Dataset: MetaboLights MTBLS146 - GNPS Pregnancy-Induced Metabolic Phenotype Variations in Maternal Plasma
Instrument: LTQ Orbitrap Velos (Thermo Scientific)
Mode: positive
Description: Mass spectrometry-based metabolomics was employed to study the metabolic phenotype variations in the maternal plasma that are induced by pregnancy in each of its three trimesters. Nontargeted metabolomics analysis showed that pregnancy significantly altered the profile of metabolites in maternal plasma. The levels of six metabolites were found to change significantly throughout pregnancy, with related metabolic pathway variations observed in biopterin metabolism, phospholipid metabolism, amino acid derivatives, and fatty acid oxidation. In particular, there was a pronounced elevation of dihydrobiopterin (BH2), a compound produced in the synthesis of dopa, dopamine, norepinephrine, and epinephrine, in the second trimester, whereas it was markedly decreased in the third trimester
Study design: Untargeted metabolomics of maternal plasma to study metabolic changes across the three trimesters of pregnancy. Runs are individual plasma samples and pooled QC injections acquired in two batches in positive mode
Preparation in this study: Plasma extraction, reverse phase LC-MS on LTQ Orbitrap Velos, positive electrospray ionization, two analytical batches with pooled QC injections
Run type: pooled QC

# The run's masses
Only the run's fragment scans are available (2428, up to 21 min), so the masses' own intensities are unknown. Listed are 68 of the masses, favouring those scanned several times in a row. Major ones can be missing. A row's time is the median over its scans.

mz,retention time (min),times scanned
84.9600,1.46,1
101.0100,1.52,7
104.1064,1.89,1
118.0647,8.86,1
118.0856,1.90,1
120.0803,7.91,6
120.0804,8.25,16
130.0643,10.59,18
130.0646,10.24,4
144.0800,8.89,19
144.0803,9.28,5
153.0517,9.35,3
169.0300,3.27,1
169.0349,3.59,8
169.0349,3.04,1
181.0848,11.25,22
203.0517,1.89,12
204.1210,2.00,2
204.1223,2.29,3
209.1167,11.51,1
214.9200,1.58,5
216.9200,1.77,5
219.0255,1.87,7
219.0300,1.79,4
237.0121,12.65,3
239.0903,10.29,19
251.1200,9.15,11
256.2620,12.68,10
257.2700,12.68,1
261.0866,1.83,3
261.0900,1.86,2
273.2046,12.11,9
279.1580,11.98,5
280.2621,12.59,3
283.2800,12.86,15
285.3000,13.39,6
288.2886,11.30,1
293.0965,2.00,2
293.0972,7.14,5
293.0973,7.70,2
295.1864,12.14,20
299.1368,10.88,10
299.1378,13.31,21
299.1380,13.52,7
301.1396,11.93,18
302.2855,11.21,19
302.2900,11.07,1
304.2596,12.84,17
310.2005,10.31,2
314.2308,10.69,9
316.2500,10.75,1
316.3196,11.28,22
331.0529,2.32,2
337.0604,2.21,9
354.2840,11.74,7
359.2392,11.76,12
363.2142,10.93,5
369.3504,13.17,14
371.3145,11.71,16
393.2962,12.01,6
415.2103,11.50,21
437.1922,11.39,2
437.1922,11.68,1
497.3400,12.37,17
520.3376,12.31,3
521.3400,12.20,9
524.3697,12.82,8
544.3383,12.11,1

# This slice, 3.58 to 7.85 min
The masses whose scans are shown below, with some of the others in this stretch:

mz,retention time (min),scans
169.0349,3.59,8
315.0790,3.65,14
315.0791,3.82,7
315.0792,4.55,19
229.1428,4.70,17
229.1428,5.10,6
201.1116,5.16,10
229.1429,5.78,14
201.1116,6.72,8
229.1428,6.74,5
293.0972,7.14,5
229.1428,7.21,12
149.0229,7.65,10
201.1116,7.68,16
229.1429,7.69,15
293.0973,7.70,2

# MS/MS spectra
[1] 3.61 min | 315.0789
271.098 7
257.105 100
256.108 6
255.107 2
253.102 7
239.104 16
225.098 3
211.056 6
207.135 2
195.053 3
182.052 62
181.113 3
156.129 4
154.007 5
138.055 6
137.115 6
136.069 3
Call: Best ion formula, uncertain: C10H16N2NaO8+. A better scan would help confirm this. Some main peaks are unassigned, so the spectrum may be mixed.

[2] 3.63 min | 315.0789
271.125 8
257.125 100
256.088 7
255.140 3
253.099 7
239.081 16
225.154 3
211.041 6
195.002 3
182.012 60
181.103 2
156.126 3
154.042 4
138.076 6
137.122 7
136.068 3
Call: Best ion formula, uncertain: C10H16N2NaO8+. A better scan would help confirm this. Some main peaks are unassigned, so the spectrum may be mixed.

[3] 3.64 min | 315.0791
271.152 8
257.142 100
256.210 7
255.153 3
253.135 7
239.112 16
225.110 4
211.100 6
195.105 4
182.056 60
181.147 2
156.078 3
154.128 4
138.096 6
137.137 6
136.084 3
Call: Best ion formula, uncertain: C10H16N2NaO8+. A better scan would help confirm this. Some main peaks are unassigned, so the spectrum may be mixed.

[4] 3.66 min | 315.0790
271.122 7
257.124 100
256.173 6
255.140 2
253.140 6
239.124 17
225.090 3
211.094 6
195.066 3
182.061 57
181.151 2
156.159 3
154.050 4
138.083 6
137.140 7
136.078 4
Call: Best ion formula, uncertain: C10H16N2NaO8+. A better scan would help confirm this. Some main peaks are unassigned, so the spectrum may be mixed.

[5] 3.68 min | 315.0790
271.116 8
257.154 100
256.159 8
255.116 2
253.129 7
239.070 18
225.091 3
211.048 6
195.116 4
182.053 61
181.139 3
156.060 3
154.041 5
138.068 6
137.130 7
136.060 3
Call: Best ion formula, uncertain: C10H16N2NaO8+. A better scan would help confirm this. Some main peaks are unassigned, so the spectrum may be mixed.

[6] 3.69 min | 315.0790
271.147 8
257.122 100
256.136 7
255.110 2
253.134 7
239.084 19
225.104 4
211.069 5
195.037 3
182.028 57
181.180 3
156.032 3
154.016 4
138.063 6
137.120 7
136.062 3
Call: Best ion formula, uncertain: C10H16N2NaO8+. A better scan would help confirm this. Some main peaks are unassigned, so the spectrum may be mixed.

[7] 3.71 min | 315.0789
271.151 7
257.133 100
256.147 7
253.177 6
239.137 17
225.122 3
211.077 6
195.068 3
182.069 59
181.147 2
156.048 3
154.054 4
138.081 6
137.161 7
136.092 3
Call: Best ion formula, uncertain: C10H16N2NaO8+. A better scan would help confirm this. Some main peaks are unassigned, so the spectrum may be mixed.

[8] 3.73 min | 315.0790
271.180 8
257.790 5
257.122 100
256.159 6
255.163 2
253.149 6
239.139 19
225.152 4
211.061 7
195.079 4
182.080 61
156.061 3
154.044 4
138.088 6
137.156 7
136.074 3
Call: The ion is C10H16N2NaO8+. A better scan would help confirm this. Some main peaks are unassigned, so the spectrum may be mixed.

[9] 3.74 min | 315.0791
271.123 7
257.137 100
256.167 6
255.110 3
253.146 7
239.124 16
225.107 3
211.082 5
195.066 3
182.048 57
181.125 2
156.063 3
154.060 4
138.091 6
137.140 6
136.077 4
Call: Best ion formula, uncertain: C10H16N2NaO8+. A better scan would help confirm this. Some main peaks are unassigned, so the spectrum may be mixed.

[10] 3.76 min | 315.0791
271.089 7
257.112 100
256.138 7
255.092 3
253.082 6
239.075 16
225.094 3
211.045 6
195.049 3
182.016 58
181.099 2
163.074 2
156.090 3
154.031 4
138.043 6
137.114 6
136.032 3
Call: Best ion formula, uncertain: C10H16N2NaO8+. A better scan would help confirm this. Some main peaks are unassigned, so the spectrum may be mixed.

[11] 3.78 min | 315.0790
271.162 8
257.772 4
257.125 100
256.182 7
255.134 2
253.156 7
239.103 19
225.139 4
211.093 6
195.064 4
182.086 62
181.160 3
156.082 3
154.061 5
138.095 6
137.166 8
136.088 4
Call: The ion is C10H16N2NaO8+. A better scan would help confirm this. Some main peaks are unassigned, so the spectrum may be mixed.

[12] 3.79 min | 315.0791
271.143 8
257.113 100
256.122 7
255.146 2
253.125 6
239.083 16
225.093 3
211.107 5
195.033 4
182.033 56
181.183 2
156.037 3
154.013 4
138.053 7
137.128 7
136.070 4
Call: Best ion formula, uncertain: C10H16N2NaO8+. A better scan would help confirm this. Some main peaks are unassigned, so the spectrum may be mixed.

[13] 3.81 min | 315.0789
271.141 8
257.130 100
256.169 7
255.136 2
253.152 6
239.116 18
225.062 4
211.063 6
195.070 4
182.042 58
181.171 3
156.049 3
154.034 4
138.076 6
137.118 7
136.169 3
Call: The ion is C10H16N2NaO8+. A better scan would help confirm this. Some main peaks are unassigned, so the spectrum may be mixed.

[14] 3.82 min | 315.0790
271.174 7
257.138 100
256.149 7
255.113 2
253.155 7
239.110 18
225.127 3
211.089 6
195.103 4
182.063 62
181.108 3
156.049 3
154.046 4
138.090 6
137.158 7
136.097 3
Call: The ion is C10H16N2NaO8+. A better scan would help confirm this. Some main peaks are unassigned, so the spectrum may be mixed.

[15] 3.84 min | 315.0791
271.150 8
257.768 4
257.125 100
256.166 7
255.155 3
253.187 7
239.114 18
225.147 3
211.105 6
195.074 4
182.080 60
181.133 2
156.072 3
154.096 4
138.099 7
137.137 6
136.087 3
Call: Best ion formula, uncertain: C10H16N2NaO8+. A better scan would help confirm this. Some main peaks are unassigned, so the spectrum may be mixed.

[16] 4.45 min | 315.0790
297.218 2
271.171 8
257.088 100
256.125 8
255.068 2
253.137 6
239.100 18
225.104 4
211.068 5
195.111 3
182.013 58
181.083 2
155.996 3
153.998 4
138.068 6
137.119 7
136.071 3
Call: [M+Na]+ of C10H16N2O8, probably EDTA, O=C(O)CN(CCN(CC(=O)O)CC(=O)O)CC(=O)O. A better scan would help confirm this. (p = 0.83).
Candidates for C10H16N2O8 [M+Na]+, with the chance of each:
  EDTA, O=C(O)CN(CCN(CC(=O)O)CC(=O)O)CC(=O)O (0.83)
  none of these (0.17)
Fragment ions:
  153.998 C2H4NO7+
  211.068 C7H12N2NaO4+

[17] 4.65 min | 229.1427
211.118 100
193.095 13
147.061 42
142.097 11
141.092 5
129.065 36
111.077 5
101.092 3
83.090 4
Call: Best ion formula, uncertain: C12H21O4+. A better scan would help confirm this. Some main peaks are unassigned, so the spectrum may be mixed.

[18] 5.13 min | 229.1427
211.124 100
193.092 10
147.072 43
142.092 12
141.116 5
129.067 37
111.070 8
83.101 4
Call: Best ion formula, uncertain: C12H21O4+. A better scan would help confirm this. Some main peaks are unassigned, so the spectrum may be mixed.

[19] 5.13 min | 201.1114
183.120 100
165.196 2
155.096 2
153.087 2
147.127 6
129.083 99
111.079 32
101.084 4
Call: Best ion formula, uncertain: C10H17O4+. A better scan would help confirm this. Some main peaks are unassigned, so the spectrum may be mixed.

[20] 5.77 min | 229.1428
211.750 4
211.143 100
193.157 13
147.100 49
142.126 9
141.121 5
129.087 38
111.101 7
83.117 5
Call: Best ion formula, uncertain: C12H21O4+. A better scan would help confirm this. Some main peaks are unassigned, so the spectrum may be mixed.

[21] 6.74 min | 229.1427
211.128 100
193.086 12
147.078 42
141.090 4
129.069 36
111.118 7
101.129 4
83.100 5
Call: Best ion formula, uncertain: C12H21O4+. A better scan would help confirm this. Some main peaks are unassigned, so the spectrum may be mixed.

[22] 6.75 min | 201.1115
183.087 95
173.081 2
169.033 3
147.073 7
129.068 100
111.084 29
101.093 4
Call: Best ion formula, uncertain: C10H17O4+. A better scan would help confirm this. Some main peaks are unassigned, so the spectrum may be mixed.

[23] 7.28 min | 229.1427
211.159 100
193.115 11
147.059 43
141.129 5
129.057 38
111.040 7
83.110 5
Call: The ion is C12H21O4+. A better scan would help confirm this. Some main peaks are unassigned, so the spectrum may be mixed.

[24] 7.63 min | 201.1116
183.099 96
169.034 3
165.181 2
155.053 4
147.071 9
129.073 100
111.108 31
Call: Best ion formula, uncertain: C10H17O4+. A better scan would help confirm this. Some main peaks are unassigned, so the spectrum may be mixed.

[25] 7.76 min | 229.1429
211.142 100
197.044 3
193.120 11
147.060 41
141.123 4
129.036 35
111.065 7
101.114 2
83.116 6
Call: Best ion formula, uncertain: C12H21O4+. A better scan would help confirm this. Some main peaks are unassigned, so the spectrum may be mixed.

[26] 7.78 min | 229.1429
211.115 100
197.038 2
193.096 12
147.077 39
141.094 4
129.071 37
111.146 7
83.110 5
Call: Best ion formula, uncertain: C12H21O4+. A better scan would help confirm this. Some main peaks are unassigned, so the spectrum may be mixed.

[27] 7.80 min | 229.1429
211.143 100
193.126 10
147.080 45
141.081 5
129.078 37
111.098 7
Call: Best ion formula, uncertain: C12H21O4+. A better scan would help confirm this. Some main peaks are unassigned, so the spectrum may be mixed.

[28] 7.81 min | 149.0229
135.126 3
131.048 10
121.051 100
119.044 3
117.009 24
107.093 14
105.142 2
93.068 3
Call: Best ion formula, uncertain: C8H5O3+. A better scan would help confirm this. Some main peaks are unassigned, so the spectrum may be mixed.

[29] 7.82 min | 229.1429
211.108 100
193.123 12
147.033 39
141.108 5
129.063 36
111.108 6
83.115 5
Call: Best ion formula, uncertain: C12H21O4+. A better scan would help confirm this. Some main peaks are unassigned, so the spectrum may be mixed.

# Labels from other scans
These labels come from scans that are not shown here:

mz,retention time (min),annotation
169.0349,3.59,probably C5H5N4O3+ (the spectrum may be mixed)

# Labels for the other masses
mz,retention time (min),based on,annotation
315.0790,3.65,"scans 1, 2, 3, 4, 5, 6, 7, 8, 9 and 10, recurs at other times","tentatively C10H16N2NaO8+ (the spectrum may be mixed) (perhaps background, or a peak's tail)"
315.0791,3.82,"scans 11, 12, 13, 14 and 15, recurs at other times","probably C10H16N2NaO8+ (the spectrum may be mixed) (perhaps background, or a peak's tail)"
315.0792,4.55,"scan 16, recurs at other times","likely EDTA, C10H16N2O8 [M+Na]+, usually a lab contaminant (perhaps background, or a peak's tail)"
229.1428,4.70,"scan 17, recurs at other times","tentatively C12H21O4+ (the spectrum may be mixed) (perhaps background, or a peak's tail)"
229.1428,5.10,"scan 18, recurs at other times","tentatively C12H21O4+ (the spectrum may be mixed) (perhaps background, or a peak's tail)"
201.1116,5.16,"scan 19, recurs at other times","tentatively C10H17O4+ (the spectrum may be mixed) (perhaps background, or a peak's tail)"
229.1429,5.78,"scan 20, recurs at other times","tentatively C12H21O4+ (the spectrum may be mixed) (perhaps background, or a peak's tail)"
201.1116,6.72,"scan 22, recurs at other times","tentatively C10H17O4+ (the spectrum may be mixed) (perhaps background, or a peak's tail)"
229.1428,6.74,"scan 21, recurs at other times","tentatively C12H21O4+ (the spectrum may be mixed) (perhaps background, or a peak's tail)"
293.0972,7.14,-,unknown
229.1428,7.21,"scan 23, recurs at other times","probably C12H21O4+ (the spectrum may be mixed) (perhaps background, or a peak's tail)"
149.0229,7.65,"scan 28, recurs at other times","tentatively C8H5O3+ (the spectrum may be mixed) (perhaps background, or a peak's tail)"
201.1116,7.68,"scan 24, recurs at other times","tentatively C10H17O4+ (the spectrum may be mixed) (perhaps background, or a peak's tail)"
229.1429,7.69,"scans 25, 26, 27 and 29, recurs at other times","tentatively C12H21O4+ (the spectrum may be mixed) (perhaps background, or a peak's tail)"
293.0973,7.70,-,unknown